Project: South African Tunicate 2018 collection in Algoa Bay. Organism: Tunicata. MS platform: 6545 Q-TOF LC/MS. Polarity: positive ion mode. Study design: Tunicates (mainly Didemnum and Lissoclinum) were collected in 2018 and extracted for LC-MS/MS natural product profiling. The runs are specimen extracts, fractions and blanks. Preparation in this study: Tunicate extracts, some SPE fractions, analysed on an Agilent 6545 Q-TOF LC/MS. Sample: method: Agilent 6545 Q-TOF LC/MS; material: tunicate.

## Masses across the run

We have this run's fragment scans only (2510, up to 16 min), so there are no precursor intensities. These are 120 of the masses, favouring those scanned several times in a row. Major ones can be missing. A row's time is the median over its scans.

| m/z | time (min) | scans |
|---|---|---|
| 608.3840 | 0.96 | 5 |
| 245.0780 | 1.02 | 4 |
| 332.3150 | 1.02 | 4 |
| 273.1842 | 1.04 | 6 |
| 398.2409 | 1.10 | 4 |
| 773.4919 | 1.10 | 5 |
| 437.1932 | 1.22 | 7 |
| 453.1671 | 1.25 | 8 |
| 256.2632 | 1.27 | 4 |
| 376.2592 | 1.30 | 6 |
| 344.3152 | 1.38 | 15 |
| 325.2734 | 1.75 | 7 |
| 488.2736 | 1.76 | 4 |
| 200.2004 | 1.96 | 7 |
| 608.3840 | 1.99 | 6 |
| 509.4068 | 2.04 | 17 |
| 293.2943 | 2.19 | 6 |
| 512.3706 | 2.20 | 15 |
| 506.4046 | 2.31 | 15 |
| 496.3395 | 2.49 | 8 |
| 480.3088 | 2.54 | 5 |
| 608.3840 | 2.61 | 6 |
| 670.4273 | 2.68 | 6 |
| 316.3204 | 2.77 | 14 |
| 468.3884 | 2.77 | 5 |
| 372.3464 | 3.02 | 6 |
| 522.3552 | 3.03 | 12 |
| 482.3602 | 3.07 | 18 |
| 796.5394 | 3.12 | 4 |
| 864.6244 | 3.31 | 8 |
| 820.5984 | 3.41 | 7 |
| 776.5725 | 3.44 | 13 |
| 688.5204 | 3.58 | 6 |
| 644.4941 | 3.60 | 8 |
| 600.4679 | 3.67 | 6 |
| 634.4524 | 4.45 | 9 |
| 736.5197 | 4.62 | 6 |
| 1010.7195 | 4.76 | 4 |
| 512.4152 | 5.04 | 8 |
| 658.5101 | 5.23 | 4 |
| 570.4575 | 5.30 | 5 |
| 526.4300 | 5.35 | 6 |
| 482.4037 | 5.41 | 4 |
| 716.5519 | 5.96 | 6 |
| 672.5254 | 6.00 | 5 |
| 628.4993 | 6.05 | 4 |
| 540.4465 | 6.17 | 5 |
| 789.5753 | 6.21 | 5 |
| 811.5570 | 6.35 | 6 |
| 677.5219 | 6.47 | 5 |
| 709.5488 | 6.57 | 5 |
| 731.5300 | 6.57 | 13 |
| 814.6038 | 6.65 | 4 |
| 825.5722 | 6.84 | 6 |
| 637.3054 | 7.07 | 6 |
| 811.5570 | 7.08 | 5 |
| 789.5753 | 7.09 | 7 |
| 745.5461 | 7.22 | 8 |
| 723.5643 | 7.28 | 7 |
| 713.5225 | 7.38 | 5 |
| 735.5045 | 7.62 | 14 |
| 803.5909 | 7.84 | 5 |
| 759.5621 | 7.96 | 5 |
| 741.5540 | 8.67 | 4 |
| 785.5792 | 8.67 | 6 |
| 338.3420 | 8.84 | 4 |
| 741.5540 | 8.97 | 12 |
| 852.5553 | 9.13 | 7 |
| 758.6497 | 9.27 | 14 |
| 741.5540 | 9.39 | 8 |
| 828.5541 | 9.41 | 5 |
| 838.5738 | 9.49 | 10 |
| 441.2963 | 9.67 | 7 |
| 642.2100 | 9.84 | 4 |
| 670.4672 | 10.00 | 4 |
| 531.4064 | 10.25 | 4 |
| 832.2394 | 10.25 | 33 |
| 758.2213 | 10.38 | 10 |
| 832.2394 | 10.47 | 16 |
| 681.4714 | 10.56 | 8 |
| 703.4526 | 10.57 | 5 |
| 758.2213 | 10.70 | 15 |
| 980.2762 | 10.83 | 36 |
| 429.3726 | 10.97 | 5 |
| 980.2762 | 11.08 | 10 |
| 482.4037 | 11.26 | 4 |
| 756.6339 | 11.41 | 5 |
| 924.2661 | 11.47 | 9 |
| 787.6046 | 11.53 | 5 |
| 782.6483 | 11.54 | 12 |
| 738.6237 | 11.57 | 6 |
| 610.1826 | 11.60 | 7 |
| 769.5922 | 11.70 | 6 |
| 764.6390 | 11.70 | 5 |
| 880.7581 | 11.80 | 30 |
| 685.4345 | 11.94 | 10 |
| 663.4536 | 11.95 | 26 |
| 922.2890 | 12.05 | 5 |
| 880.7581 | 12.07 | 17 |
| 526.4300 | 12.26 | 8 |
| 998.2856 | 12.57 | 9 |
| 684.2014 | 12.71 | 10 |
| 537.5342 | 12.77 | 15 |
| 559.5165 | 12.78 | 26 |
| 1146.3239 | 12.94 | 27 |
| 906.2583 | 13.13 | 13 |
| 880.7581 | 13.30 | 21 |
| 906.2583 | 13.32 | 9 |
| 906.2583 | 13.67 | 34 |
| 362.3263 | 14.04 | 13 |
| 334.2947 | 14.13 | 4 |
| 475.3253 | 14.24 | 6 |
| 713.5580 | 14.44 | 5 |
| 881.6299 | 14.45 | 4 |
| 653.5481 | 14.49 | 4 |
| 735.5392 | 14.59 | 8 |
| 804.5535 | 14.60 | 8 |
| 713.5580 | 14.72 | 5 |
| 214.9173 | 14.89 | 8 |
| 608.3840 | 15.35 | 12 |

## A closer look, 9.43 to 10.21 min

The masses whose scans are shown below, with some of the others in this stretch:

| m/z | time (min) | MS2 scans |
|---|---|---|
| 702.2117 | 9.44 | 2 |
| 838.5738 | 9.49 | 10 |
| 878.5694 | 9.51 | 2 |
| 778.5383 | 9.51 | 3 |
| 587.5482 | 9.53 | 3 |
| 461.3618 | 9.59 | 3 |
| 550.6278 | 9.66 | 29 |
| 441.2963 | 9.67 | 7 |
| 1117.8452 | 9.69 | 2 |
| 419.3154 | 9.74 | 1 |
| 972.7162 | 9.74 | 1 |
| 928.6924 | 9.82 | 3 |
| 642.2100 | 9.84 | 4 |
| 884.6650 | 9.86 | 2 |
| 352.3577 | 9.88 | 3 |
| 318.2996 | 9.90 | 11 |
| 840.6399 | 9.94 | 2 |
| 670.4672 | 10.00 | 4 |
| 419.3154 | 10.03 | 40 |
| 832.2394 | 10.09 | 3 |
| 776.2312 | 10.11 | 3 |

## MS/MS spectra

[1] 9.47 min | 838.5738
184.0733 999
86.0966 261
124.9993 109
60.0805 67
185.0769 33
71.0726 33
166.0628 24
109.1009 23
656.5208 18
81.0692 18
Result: By mass alone: 86.0966 C5H12N+, 60.0805 C3H10N+.

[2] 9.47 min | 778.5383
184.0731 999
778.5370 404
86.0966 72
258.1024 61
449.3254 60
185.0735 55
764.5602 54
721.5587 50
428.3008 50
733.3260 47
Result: Level 3: PC 36:6 | C44H76NO8P | [M+H]+. Only the total of carbons and double bonds is known.
Peak assignments: 86.0966 = C5H12N+; 449.3254 = C27H45O5+; 778.5370 = precursor

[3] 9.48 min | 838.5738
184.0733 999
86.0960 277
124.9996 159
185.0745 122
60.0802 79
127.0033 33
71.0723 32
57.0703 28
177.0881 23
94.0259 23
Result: By mass alone: 86.0960 C5H12N+, 60.0802 C3H10N+.

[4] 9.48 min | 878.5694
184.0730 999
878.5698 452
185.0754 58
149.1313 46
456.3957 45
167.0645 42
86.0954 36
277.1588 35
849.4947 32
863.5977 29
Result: Level 3: PC 44:12 | C52H80NO8P | [M+H]+.

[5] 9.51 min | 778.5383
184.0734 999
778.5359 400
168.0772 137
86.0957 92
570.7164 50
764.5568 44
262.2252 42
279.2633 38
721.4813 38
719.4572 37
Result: PC 36:6, C44H76NO8P, [M+H]+; phosphatidylcholine by its class-specific fragments.
Peak assignments: 86.0957 = C5H12N+; 168.0772 = C9H12O3+•; 778.5359 = precursor

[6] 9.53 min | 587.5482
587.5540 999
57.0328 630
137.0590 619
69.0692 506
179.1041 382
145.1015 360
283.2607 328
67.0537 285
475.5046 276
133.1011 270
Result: By mass alone: 145.1015 C11H13+, 133.1011 C10H13+, 69.0692 C5H9+, 67.0537 C5H7+, 57.0328 C3H5O+.

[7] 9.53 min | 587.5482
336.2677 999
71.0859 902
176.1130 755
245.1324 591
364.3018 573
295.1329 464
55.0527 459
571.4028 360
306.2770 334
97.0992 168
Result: Best ion formula, uncertain: C36H72N2NaO2+. Another ion of the same compound would help confirm this.

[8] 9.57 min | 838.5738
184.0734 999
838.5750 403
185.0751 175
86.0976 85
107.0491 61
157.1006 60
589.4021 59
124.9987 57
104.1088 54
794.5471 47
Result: By mass alone: 157.1006 C12H13+, 107.0491 C7H7O+.

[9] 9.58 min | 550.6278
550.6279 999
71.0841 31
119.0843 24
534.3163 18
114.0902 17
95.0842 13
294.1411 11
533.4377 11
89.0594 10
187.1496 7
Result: Best ion formula, uncertain: C38H80N+.

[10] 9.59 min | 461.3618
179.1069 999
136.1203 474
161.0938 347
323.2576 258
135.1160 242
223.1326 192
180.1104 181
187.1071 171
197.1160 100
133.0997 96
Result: Best ion formula, uncertain: C29H49O4+. (p = 0.72).
Peak assignments: 135.1160 = C10H15+; 179.1069 = C11H15O2+; 197.1160 = C11H17O3+; 223.1326 = C13H19O3+; 323.2576 = C20H35O3+

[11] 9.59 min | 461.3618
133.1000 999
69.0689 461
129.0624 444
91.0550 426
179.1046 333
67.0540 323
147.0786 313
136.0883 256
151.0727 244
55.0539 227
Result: Best ion formula, uncertain: C29H49O4+. A better scan would help confirm this.

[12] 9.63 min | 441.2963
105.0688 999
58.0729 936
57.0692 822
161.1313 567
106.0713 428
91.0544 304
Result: Best ion formula, uncertain: C26H42NaO4+. A better scan would help confirm this.

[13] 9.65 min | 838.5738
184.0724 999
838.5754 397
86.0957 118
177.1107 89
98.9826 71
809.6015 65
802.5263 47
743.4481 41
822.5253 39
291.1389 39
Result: A weak lead: PC 42:9, C50H82NO8P, [M+H-H2O]+. (p = 0.60).
Peak assignments: 86.0957 = C5H12N+; 838.5754 = precursor

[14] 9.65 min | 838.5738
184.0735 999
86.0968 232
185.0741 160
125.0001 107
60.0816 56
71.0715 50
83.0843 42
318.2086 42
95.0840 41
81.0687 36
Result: By mass alone: 86.0968 C5H12N+, 60.0816 C3H10N+.

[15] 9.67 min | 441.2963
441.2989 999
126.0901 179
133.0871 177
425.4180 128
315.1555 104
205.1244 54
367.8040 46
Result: Composition C26H42NaO4+; not identified further. A better scan would help confirm this.

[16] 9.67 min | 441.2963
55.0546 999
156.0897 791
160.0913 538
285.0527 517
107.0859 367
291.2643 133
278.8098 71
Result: Best ion formula, uncertain: C26H42NaO4+. A better scan would help confirm this.

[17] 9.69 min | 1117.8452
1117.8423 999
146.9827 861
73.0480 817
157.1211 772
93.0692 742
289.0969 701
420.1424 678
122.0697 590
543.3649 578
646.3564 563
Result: By mass alone: 93.0692 C7H9+.

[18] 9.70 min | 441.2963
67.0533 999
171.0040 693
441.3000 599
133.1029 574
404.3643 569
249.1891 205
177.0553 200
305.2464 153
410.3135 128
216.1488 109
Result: Best ion formula, uncertain: C26H42NaO4+. A better scan would help confirm this.

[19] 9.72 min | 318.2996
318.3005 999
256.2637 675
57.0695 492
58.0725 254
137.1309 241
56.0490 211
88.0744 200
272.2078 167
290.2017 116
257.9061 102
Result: Best ion formula, uncertain: C18H40NO3+. (p = 0.75).
Peak assignments: 56.0490 = C3H6N+; 57.0695 = C4H9+; 256.2637 = C16H34NO+ (loss of C2H6O2); 318.3005 = precursor

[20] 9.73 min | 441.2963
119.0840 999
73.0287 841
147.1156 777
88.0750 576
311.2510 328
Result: Best ion formula, uncertain: C26H42NaO4+. (p = 0.90). Class: Benzene and substituted derivatives. A better scan would help confirm this.
Peak assignments: 73.0287 = C3H5O2+

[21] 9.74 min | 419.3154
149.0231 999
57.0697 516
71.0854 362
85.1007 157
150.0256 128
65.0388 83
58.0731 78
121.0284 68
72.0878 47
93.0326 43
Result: C26H42O4, seen as [M+H]+. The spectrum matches Diisononyl phthalate, O(CCCCCCC(C)C)C(=O)c1ccccc1C(=O)OCCCCCCC(C)C (MSI level 2). Regioisomers cannot be ruled out by MS2. (Benzene and substituted derivatives).
Peak assignments: 57.0697 = C4H9+; 65.0388 = C5H5+; 71.0854 = C5H11+; 85.1007 = C6H13+; 93.0326 = C6H5O+; 121.0284 = C7H5O2+; 149.0231 = C8H5O3+

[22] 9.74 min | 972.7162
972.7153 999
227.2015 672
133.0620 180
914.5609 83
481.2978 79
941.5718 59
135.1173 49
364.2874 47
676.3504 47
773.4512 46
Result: By mass alone: 135.1173 C10H15+.

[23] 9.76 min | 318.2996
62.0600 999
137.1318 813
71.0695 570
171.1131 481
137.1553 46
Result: Best ion formula, uncertain: C18H40NO3+. (p = 0.89).
Peak assignments: 62.0600 = C2H8NO+; 137.1318 = C10H17+

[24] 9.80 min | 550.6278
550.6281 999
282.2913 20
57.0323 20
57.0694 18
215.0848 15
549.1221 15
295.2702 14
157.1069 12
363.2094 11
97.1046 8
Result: Best ion formula, uncertain: C38H80N+.

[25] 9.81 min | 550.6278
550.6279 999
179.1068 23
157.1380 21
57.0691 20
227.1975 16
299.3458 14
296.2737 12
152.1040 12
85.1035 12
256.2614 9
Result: Best ion formula, uncertain: C38H80N+.

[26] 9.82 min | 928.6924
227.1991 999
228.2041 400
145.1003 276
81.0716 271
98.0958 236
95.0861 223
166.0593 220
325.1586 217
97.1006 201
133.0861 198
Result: By mass alone: 145.1003 C11H13+, 133.0861 C6H13O3+, 98.0958 C6H12N+, 97.1006 C7H13+, 95.0861 C7H11+. Possible markers: 133.0861 (polyethylene glycol unit).

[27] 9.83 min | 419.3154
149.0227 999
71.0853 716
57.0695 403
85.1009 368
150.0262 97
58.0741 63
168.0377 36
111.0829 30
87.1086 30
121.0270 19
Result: Tentative formulas, best first: C26H43O4+, score 0.88. If right, neutral C26H42O4, [M+H]+. Assuming C26H43O4+: peaks explained: 149.0227 C8H5O3+, 85.1009 C6H13+, 71.0853 C5H11+, 57.0695 C4H9+. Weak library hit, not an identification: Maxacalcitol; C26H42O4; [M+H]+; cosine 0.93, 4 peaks. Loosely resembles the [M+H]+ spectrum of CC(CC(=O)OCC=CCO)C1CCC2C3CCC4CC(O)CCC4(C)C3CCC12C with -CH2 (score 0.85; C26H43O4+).

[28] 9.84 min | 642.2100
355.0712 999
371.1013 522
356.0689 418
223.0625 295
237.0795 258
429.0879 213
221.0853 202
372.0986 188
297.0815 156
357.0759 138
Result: Likely siloxane background ion. A better scan would help confirm this. (p = 0.93)

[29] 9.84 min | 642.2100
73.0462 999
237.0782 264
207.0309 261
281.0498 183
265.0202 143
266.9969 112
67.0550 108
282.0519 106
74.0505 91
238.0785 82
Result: Likely siloxane background ion. A better scan would help confirm this. (p = 0.93)

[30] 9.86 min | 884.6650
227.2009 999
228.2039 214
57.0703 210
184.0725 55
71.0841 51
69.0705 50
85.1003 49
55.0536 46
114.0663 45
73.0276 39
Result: By mass alone: 69.0705 C5H9+, 57.0703 C4H9+.

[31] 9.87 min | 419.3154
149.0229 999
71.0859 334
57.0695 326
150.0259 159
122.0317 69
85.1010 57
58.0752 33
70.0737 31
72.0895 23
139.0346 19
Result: Tentative formulas, best first: C26H43O4+, score 0.83. If right, neutral C26H42O4, [M+H]+. Assuming C26H43O4+: peaks explained: 149.0229 C8H5O3+, 85.1010 C6H13+, 71.0859 C5H11+, 57.0695 C4H9+. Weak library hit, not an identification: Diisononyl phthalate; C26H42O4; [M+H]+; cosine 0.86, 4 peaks.

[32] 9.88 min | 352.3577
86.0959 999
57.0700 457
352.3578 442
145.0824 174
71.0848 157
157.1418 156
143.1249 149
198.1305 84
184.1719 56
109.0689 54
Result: Best ion formula, uncertain: C23H46NO+. A better scan would help confirm this. (p = 0.73).
Peak assignments: 57.0700 = C4H9+; 71.0848 = C5H11+; 86.0959 = C5H12N+; 352.3578 = precursor

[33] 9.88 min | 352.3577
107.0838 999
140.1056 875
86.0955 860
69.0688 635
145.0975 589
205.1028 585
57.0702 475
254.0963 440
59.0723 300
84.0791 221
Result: Composition C23H46NO+; not identified further. A better scan would help confirm this.

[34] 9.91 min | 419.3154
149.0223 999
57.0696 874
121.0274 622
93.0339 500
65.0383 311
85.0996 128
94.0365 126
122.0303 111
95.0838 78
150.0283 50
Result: Likely formula C26H42O4 ([M+H]+, ion C26H43O4+). (p = 0.93). Class: Benzene and substituted derivatives. A better scan would help confirm this.
Peak assignments: 57.0696 = C4H9+; 65.0383 = C5H5+; 93.0339 = C6H5O+; 121.0274 = C7H5O2+; 149.0223 = C8H5O3+

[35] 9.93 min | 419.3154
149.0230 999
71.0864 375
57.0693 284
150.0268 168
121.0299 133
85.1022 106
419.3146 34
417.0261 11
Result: Likely formula C26H42O4 ([M+H]+, ion C26H43O4+). (p = 0.91). Class: Benzene and substituted derivatives. A better scan would help confirm this.
Peak assignments: 57.0693 = C4H9+; 71.0864 = C5H11+; 149.0230 = C8H5O3+; 419.3146 = precursor
Chance of each structure for C26H42O4 [M+H]+: 13% Diisononyl phthalate, CC(C)CCCCCCOC(=O)c1ccccc1C(=O)OCCCCCCC(C)C; 9% Octyl decyl phthalate, CCCCCCCCCCOC(=O)c1ccccc1C(=O)OCCCCCCCC; 4% Dinonyl phthalate, CCCCCCCCCOC(=O)c1ccccc1C(=O)OCCCCCCCCC; 3% 1-O-heptyl 2-O-undecyl benzene-1,2-dicarboxylate, CCCCCCCCCCCOC(=O)c1ccccc1C(=O)OCCCCCCC; 71% none of these

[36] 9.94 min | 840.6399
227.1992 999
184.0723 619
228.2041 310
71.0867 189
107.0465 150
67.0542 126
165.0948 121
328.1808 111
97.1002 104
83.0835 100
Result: By mass alone: 97.1002 C7H13+, 67.0542 C5H7+.

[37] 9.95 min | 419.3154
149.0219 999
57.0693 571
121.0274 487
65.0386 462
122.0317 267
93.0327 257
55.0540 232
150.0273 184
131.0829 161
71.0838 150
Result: Likely formula C26H42O4 ([M+H]+, ion C26H43O4+). (p = 0.93). Class: Benzene and substituted derivatives. A better scan would help confirm this.
Peak assignments: 55.0540 = C4H7+; 57.0693 = C4H9+; 65.0386 = C5H5+; 93.0327 = C6H5O+; 121.0274 = C7H5O2+

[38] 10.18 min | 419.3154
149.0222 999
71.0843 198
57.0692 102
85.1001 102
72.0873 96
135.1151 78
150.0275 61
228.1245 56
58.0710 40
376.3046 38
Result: Composition C26H43O4+; not identified further. A better scan would help confirm this.

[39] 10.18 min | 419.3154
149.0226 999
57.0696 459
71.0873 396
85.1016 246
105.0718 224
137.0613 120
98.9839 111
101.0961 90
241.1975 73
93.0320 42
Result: By mass alone: 85.1016 C6H13+, 57.0696 C4H9+.

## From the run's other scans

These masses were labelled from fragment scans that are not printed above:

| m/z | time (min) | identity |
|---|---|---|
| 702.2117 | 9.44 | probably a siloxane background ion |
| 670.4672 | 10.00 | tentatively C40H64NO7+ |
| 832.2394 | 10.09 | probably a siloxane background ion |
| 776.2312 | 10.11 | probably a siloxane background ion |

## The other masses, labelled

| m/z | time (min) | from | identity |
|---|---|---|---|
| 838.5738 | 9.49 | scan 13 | tentatively PC 42:9, C50H82NO8P [M+H-H2O]+ |
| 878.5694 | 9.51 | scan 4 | PC 44:12, C52H80NO8P [M+H]+ |
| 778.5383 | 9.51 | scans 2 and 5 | PC 36:6, C44H76NO8P [M+H]+ |
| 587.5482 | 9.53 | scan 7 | tentatively C36H72N2NaO2+ |
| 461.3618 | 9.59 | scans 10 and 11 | tentatively C29H49O4+ |
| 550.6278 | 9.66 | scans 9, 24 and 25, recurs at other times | tentatively C38H80N+ (perhaps background, or a peak's tail) |
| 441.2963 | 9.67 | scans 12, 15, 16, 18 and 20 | tentatively C26H42NaO4+ |
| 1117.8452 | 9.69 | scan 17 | unknown |
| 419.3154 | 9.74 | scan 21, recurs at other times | putatively Diisononyl phthalate or an isomer, C26H42O4 [M+H]+, usually a lab contaminant (perhaps background, or a peak's tail) |
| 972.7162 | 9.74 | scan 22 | unknown |
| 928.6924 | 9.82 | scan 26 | unknown |
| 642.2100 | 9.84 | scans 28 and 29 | probably a siloxane background ion |
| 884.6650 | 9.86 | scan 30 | unknown |
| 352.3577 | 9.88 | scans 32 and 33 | tentatively C23H46NO+ |
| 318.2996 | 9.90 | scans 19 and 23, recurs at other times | tentatively C18H40NO3+ (perhaps background, or a peak's tail) |
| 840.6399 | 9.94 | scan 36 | unknown |
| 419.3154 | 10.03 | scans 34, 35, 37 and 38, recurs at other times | probably C26H42O4 [M+H]+ (perhaps background, or a peak's tail) |